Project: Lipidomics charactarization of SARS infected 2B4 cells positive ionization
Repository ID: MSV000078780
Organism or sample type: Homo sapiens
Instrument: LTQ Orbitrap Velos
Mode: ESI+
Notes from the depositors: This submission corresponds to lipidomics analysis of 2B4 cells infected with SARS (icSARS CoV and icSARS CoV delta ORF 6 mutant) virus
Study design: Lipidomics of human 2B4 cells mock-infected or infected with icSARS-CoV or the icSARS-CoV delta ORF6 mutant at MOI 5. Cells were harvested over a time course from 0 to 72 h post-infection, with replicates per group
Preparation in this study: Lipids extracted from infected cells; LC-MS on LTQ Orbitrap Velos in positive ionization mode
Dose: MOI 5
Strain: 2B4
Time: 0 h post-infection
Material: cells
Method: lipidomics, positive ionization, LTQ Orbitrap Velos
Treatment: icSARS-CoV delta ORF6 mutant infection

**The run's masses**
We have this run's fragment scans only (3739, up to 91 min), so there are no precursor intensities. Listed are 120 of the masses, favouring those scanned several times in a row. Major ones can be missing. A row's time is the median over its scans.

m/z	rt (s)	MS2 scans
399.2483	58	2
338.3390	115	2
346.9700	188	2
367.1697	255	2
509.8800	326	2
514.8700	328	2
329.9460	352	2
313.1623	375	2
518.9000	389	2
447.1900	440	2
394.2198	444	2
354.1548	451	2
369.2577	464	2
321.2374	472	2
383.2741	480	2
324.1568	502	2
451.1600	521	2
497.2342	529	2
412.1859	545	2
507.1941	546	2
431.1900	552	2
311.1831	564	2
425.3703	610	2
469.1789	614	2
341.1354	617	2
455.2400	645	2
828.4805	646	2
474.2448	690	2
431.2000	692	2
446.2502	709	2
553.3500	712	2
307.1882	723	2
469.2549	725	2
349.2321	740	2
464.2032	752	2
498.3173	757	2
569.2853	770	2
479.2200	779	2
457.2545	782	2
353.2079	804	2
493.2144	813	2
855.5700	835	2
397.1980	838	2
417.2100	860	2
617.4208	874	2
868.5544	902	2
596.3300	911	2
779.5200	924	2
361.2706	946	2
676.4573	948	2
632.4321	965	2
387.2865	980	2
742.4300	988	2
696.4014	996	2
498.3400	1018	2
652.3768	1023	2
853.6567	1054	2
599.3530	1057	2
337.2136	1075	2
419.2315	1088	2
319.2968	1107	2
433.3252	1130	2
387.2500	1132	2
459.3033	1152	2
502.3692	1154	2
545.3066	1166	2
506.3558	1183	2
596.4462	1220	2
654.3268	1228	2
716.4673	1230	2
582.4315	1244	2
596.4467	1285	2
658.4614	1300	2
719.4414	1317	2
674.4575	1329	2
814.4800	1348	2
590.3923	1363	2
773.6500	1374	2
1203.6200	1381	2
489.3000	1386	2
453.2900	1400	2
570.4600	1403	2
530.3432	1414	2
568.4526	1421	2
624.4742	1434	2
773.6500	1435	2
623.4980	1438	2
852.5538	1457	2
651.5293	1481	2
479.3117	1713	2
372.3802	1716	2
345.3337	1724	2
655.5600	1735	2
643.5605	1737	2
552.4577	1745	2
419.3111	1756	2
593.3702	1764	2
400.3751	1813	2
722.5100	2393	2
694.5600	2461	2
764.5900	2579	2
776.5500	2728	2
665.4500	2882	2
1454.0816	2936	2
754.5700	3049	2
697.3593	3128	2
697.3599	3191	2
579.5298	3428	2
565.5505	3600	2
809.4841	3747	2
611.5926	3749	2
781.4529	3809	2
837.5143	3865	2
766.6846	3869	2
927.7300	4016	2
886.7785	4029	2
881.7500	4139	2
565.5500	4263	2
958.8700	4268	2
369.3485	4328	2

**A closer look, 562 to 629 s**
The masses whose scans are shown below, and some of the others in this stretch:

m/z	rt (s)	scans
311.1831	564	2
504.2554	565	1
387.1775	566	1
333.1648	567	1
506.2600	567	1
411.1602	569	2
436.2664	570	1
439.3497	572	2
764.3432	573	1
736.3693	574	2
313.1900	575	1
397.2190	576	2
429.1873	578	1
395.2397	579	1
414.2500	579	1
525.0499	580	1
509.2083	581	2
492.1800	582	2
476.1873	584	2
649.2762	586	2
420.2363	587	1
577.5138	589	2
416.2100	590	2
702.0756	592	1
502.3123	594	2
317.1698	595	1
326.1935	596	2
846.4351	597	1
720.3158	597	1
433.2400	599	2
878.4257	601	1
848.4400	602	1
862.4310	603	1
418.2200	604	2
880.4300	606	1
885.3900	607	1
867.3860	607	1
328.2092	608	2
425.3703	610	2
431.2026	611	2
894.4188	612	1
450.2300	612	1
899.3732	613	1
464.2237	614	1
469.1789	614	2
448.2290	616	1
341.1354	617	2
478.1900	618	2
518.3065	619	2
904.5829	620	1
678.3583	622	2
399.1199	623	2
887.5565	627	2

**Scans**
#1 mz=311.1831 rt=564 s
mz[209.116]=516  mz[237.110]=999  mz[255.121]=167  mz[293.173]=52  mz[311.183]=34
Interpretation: Likely formula C17H26O5 ([M+H]+, ion C17H27O5+). Confidence 0.83.
Peak formulas, by exact mass: 311.183 C17H27O5+ (precursor) | 293.173 C17H25O4+ (loss of H2O) | 255.121 C13H19O5+ (loss of C4H8) | 237.110 C13H17O4+ (loss of C4H10O) | 209.116 C12H17O3+ (loss of C5H10O2)

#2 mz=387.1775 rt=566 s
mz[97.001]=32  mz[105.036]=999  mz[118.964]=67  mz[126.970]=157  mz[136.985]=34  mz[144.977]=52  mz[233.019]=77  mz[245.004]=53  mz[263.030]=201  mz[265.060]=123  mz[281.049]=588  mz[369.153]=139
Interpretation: Best ion formula, uncertain: C22H27O6+. A better scan would help confirm this. Much of the strong signal is not assigned to this ion.

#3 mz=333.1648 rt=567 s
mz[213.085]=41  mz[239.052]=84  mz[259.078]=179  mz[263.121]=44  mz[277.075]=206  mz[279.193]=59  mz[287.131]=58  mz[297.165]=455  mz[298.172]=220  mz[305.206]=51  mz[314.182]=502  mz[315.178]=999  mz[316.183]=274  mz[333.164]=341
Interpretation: Elutes with scan 1, and together they fit one molecule, C17H26O5, as [M+H]+ there and [M+Na]+ here. That would make the ion C17H26NaO5+.

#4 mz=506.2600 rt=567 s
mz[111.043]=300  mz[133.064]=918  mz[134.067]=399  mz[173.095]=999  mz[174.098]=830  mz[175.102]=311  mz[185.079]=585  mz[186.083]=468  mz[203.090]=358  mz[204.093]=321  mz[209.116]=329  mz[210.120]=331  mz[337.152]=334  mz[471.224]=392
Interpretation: Mass differences fit H2O + NH3 to 471.224. Low-mass fragments fit 111.043 C6H7O2+.

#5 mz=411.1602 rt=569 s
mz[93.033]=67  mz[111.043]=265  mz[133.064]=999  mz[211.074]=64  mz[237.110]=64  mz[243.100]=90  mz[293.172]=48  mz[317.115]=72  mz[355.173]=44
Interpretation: Low-mass fragments fit 111.043 C6H7O2+, 93.033 C6H5O+. Candidate ion formulas, none certain: C20H27O9+, score 0.15.

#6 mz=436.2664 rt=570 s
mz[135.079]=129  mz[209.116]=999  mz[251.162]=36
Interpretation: [M+NH4]+ of C24H34O6, probably CC(C)OCC(O)COc1ccc(C(C)(C)c2ccc(OCC(O)CO)cc2)cc1. Confidence 0.78. Likely class: Benzene and substituted derivatives.
Chance of each structure for C24H34O6 [M+NH4]+: CC(C)OCC(O)COc1ccc(C(C)(C)c2ccc(OCC(O)CO)cc2)cc1 (0.78) | other (0.22)
Peak formulas, by exact mass: 209.116 C12H17O3+ | 135.079 C9H11O+

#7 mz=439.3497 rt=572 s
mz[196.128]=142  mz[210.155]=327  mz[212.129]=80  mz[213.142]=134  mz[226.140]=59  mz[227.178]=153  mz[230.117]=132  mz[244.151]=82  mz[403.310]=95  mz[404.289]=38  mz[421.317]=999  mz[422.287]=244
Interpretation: Ion formula C25H47N2O4+; adduct and structure open. A better scan would help confirm this. Confidence 0.93.
Peak formulas, by exact mass: 421.317 C25H43NO4+• | 230.117 C14H16NO2+ | 227.178 C17H23+

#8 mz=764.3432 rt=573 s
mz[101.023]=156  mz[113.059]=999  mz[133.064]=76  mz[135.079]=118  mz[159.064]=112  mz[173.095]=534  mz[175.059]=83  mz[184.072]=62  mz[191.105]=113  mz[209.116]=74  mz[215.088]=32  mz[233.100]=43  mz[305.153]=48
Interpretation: Likely formula C38H50O15 ([M+NH4]+, ion C38H54NO15+). Confidence 0.73.
Peak formulas, by exact mass: 305.153 C21H21O2+ | 233.100 C10H17O6+ | 209.116 C12H17O3+ | 191.105 C12H15O2+ | 175.059 C7H11O5+ | 173.095 C12H13O+ | 159.064 C7H11O4+ | 135.079 C9H11O+ | 133.064 C9H9O+ | 113.059 C6H9O2+ | 101.023 C4H5O3+

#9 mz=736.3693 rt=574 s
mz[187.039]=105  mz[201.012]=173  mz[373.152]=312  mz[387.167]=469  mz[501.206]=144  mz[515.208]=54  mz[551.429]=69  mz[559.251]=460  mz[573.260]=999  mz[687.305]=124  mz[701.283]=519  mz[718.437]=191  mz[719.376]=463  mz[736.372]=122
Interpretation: Ion formula C34H58NO16+; adduct and structure open. A better scan would help confirm this.

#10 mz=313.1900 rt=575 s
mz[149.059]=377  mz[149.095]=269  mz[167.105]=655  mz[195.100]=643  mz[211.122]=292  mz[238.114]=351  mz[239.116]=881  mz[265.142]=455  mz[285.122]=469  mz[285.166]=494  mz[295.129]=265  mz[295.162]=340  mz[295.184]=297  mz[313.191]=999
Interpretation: Low-mass fragments fit 149.095 C10H13O+.

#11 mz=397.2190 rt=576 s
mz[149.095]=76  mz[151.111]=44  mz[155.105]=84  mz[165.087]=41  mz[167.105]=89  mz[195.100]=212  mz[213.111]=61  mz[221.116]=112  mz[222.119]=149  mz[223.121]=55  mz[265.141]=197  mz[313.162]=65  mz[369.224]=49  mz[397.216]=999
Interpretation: Mass differences fit CO to 369.224. Low-mass fragments fit 155.105 C9H15O2+, 151.111 C10H15O+, 149.095 C10H13O+.

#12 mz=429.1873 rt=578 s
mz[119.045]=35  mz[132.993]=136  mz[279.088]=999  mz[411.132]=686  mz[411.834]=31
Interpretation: Best ion formula, uncertain: C24H29O7+. A better scan would help confirm this.

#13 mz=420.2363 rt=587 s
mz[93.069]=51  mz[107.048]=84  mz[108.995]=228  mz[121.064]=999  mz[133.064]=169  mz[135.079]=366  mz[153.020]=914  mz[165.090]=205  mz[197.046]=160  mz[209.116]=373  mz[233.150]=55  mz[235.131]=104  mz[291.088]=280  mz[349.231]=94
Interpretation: [M+NH4]+ of C20H34O6S; a weak lead is entsufon, CC(C)(C)CC(C)(C)c1ccc(OCCOCCOCCS(=O)(=O)O)cc1 or something close to it. Confidence 0.52. Likely class: Benzene and substituted derivatives.
Chance of each structure for C20H34O6S [M+NH4]+: entsufon, CC(C)(C)CC(C)(C)c1ccc(OCCOCCOCCS(=O)(=O)O)cc1 (0.44) | other (0.56)
Peak formulas, by exact mass: 291.088 C12H19O6S+ (loss of C8H19N) | 209.116 C12H17O3+ | 197.046 C6H13O5S+ | 165.090 C10H13O2+ | 153.020 C4H9O4S+ | 135.079 C9H11O+ | 133.064 C9H9O+ | 121.064 C8H9O+ | 108.995 C2H5O3S+ | 107.048 C7H7O+ | 93.069 C7H9+

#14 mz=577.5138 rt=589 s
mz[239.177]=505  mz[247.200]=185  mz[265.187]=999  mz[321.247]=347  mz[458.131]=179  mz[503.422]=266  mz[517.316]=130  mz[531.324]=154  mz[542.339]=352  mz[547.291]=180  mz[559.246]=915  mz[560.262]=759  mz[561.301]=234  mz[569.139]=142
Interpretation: Ion formula C37H69O4+; adduct and structure open. A better scan would help confirm this.

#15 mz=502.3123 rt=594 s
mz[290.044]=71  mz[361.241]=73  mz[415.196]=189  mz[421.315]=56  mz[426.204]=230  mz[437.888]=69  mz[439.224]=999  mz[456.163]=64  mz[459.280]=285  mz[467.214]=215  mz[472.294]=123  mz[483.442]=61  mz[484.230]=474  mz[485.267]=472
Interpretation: Ion formula C29H44NO6+; adduct and structure open. A better scan would help confirm this. Much of the strong signal is not assigned to this ion.

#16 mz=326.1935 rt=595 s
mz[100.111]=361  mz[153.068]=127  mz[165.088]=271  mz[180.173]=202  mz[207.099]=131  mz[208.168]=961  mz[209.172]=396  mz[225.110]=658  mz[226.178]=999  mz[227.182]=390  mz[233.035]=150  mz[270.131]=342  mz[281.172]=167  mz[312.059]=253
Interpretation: Best ion formula, uncertain: C17H28NO5+. Confidence 0.59.
Peak formulas, by exact mass: 281.172 C16H25O4+ (loss of CH3NO) | 270.131 C13H20NO5+ (loss of C4H8) | 226.178 C13H24NO2+ (loss of C4H4O3) | 225.110 C12H17O4+ (loss of C5H11NO) | 208.168 C13H22NO+ (loss of C4H6O4) | 180.173 C12H22N+ (loss of C5H6O5) | 153.068 C12H9+ | 100.111 C6H14N+

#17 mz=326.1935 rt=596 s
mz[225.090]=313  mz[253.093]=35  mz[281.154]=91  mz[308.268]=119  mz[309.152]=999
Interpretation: Ion formula C17H28NO5+; adduct and structure open. A better scan would help confirm this. Much of the strong signal is not assigned to this ion.

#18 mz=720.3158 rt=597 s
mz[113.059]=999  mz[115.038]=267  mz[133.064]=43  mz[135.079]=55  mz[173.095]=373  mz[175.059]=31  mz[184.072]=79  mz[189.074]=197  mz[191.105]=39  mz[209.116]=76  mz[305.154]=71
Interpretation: Low-mass fragments fit 135.079 C9H11O+, 115.038 C5H7O3+, 113.059 C6H9O2+. Candidate ion formulas, none certain: C34H51NNaO14+, score 0.22.

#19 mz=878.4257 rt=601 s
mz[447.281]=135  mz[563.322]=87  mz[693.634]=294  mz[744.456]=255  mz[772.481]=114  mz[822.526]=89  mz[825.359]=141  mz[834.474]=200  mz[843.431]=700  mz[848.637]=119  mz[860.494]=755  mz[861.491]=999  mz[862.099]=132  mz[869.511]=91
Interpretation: Best ion formula, uncertain: C48H64NO14+. This ion alone may not settle the call. Much of the strong signal is not assigned to this ion.

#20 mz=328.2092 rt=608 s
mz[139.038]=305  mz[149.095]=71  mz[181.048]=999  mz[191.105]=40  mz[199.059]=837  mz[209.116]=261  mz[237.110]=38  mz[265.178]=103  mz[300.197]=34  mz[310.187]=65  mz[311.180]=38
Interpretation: Likely formula C17H26O5 ([M+NH4]+, ion C17H30NO5+). Confidence 0.86.
Peak formulas, by exact mass: 265.178 C16H25O3+ (loss of CH5NO2) | 209.116 C12H17O3+ (loss of C5H13NO2) | 199.059 C9H11O5+ (loss of C8H19N) | 149.095 C10H13O+ (loss of C7H17NO4) | 139.038 C7H7O3+ (loss of C10H23NO2)

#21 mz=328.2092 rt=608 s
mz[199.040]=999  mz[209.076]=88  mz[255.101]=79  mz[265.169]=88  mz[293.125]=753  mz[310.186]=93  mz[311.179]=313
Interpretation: Best ion formula, uncertain: C17H30NO5+. A better scan would help confirm this. Much of the strong signal is not assigned to this ion.

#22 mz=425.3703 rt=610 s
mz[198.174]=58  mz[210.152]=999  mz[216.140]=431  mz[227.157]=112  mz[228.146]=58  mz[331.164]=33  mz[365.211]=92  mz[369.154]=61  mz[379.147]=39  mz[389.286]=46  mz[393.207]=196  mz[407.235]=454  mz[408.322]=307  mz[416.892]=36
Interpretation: Best ion formula, uncertain: C25H49N2O3+. A better scan would help confirm this. Much of the strong signal is not assigned to this ion.

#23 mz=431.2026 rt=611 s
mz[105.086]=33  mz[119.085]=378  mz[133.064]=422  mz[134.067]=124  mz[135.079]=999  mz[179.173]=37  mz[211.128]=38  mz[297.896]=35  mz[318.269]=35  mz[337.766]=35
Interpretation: Low-mass fragments fit 135.079 C9H11O+, 119.085 C9H11+.

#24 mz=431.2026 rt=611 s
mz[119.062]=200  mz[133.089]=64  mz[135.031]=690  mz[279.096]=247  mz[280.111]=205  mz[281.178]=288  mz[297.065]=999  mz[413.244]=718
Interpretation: Best ion formula, uncertain: C24H31O7+. A better scan would help confirm this. Much of the strong signal is not assigned to this ion.

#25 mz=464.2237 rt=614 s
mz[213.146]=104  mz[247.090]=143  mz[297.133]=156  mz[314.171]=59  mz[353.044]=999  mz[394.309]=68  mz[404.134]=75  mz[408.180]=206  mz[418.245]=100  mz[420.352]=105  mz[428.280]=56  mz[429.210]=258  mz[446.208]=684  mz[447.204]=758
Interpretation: Best ion formula, uncertain: C24H34NO8+. This ion alone may not settle the call.

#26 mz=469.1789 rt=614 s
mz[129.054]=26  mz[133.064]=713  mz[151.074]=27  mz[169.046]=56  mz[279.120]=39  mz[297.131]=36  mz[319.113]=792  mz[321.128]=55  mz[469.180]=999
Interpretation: Likely formula C24H30O8 ([M+Na]+, ion C24H30NaO8+). Confidence 0.83.
Peak formulas, by exact mass: 469.180 C24H30NaO8+ (precursor) | 321.128 C15H22NaO6+ (loss of C9H8O2) | 319.113 C15H20NaO6+ (loss of C9H10O2) | 297.131 C15H21O6+ (loss of C9H9NaO2) | 279.120 C15H19O5+ (loss of C9H11NaO3) | 169.046 C6H10NaO4+ | 133.064 C9H9O+

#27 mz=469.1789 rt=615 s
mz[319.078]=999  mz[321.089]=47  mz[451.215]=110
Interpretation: Likely formula C24H30O8 ([M+Na]+, ion C24H30NaO8+). A better scan would help confirm this. Confidence 0.78.
Peak formulas, by exact mass: 319.078 C16H15O7+ (loss of C8H15NaO)

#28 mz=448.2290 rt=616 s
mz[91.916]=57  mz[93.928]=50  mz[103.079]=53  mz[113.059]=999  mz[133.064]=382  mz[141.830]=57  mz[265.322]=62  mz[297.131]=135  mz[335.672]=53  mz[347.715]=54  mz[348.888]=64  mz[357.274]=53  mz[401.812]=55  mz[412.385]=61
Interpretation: Best ion formula, uncertain: C24H34NO7+. Confidence 0.66.
Peak formulas, by exact mass: 297.131 C15H21O6+ (loss of C9H13NO) | 133.064 C9H9O+ | 113.059 C6H9O2+

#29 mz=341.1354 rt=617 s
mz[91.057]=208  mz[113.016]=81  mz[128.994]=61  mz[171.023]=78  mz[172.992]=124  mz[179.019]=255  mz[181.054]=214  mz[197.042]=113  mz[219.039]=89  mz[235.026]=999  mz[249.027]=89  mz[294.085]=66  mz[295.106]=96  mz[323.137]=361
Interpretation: Best ion formula, uncertain: C20H21O5+. Much of the strong signal is not assigned to this ion.

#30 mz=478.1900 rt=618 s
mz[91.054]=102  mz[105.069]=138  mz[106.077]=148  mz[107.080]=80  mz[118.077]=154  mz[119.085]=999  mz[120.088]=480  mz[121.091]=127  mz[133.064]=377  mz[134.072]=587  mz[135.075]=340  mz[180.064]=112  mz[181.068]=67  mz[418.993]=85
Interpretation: Low-mass fragments fit 119.085 C9H11+, 107.080 C3H11N2O2+, 105.069 C8H9+, 91.054 C7H7+.

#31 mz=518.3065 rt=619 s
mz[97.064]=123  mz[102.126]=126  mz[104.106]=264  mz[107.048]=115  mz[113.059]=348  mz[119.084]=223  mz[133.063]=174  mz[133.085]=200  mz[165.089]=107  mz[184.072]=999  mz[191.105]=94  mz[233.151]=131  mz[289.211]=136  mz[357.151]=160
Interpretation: Low-mass fragments fit 133.085 C6H13O3+, 119.084 C9H11+, 113.059 C6H9O2+, 107.048 C7H7O+, 104.106 C5H14NO+, 102.126 C6H16N+, 97.064 C6H9O+. Commonly read as 133.085 (polyethylene glycol unit), 104.106 (choline), though other structures fit.

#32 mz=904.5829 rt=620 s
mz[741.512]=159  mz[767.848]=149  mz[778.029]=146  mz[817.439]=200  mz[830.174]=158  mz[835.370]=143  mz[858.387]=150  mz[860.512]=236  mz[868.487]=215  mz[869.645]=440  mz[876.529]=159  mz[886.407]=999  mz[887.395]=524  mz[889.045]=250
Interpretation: Best ion formula, uncertain: C47H87NO13P+. A better scan would help confirm this. Much of the strong signal is not assigned to this ion.

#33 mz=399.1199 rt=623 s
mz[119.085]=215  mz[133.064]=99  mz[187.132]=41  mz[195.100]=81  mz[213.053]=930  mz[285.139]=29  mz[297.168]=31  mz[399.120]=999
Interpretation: Best ion formula, uncertain: C25H19O5+. Confidence 0.66. Likely class: Benzene and substituted derivatives.
Chance of each structure for C25H18O5 [M+H]+: bis[4-(4-hydroxyphenoxy)phenyl]methanone, O=C(c1ccc(Oc2ccc(O)cc2)cc1)c1ccc(Oc2ccc(O)cc2)cc1 (0.24) | bis[4-hydroxy-2-(4-hydroxyphenyl)phenyl]methanone, O=C(c1ccc(O)cc1-c1ccc(O)cc1)c1ccc(O)cc1-c1ccc(O)cc1 (0.09) | bis[4-(3-hydroxyphenoxy)phenyl]methanone, O=C(c1ccc(Oc2cccc(O)c2)cc1)c1ccc(Oc2cccc(O)c2)cc1 (0.07) | bis[4-(2-hydroxyphenoxy)phenyl]methanone, O=C(c1ccc(Oc2ccccc2O)cc1)c1ccc(Oc2ccccc2O)cc1 (0.05) | bis[3-hydroxy-2-(4-hydroxyphenyl)phenyl]methanone, O=C(c1cccc(O)c1-c1ccc(O)cc1)c1cccc(O)c1-c1ccc(O)cc1 (0.04) | other (0.51)
Peak formulas, by exact mass: 399.120 C25H19O5+ (precursor) | 213.053 C13H9O3+ (loss of C12H10O2) | 133.064 C9H9O+ | 119.085 C9H11+

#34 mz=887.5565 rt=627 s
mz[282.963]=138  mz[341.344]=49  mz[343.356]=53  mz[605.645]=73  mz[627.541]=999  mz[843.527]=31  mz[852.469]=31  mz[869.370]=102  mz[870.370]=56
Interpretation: Likely formula C45H85O13P ([M+Na]+, ion C45H85NaO13P+). A better scan would help confirm this. Confidence 0.93.
Peak formulas, by exact mass: 343.356 C22H47O2+

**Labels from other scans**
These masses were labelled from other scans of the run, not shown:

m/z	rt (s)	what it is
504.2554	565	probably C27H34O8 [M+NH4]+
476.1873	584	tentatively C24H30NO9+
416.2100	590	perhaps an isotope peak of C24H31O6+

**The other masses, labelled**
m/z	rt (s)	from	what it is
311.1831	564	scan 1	probably C17H26O5 [M+H]+
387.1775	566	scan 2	tentatively C22H27O6+ (the spectrum may be mixed)
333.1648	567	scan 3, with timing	probably [M+Na]+ of the molecule that gives 311.1831 (C17H26O5)
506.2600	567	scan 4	unknown
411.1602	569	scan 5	unknown
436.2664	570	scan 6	likely CC(C)OCC(O)COc1ccc(C(C)(C)c2ccc(OCC(O)CO)cc2)cc1, C24H34O6 [M+NH4]+, usually a lab contaminant
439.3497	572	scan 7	probably C25H47N2O4+
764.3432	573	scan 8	probably C38H50O15 [M+NH4]+
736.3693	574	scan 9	probably C34H58NO16+
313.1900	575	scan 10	unknown
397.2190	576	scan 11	unknown
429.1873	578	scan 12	tentatively C24H29O7+
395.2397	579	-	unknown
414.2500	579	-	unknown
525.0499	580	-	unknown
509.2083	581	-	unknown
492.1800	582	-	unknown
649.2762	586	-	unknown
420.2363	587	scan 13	tentatively entsufon or an isomer, C20H34O6S [M+NH4]+, usually a lab contaminant
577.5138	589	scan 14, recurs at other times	probably C37H69O4+ (perhaps background, or a peak's tail)
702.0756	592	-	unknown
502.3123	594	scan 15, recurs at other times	probably C29H44NO6+ (the spectrum may be mixed) (perhaps background, or a peak's tail)
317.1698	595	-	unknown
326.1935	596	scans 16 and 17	tentatively C17H28NO5+
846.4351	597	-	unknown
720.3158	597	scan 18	unknown
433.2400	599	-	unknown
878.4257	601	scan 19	tentatively C48H64NO14+ (the spectrum may be mixed)
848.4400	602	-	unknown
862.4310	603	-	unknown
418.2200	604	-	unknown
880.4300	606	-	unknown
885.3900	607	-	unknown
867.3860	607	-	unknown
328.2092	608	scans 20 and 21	probably C17H26O5 [M+NH4]+
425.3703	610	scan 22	tentatively C25H49N2O3+ (the spectrum may be mixed)
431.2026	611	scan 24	tentatively C24H31O7+ (the spectrum may be mixed)
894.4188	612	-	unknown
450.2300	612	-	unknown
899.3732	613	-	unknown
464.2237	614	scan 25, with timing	probably [M+NH4]+ of the molecule that gives 469.1789 (C24H30O8)
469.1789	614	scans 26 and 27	probably C24H30O8 [M+Na]+
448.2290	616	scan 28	tentatively C24H34NO7+
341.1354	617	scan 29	tentatively C20H21O5+ (the spectrum may be mixed)
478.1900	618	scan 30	unknown
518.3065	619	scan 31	unknown
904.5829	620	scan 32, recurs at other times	tentatively C47H87NO13P+ (the spectrum may be mixed) (perhaps background, or a peak's tail)
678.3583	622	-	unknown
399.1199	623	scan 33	tentatively C25H19O5+
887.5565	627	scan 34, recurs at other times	probably C45H85O13P [M+Na]+ (perhaps background, or a peak's tail)

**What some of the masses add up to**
- At 564 s, 2 masses probably come from one molecule, C17H26O5: 311.1831 [M+H]+ and 333.1648 [M+Na]+.
- At 614 s, 2 masses probably come from one molecule, C24H30O8: 469.1789 [M+Na]+ and 464.2237 [M+NH4]+.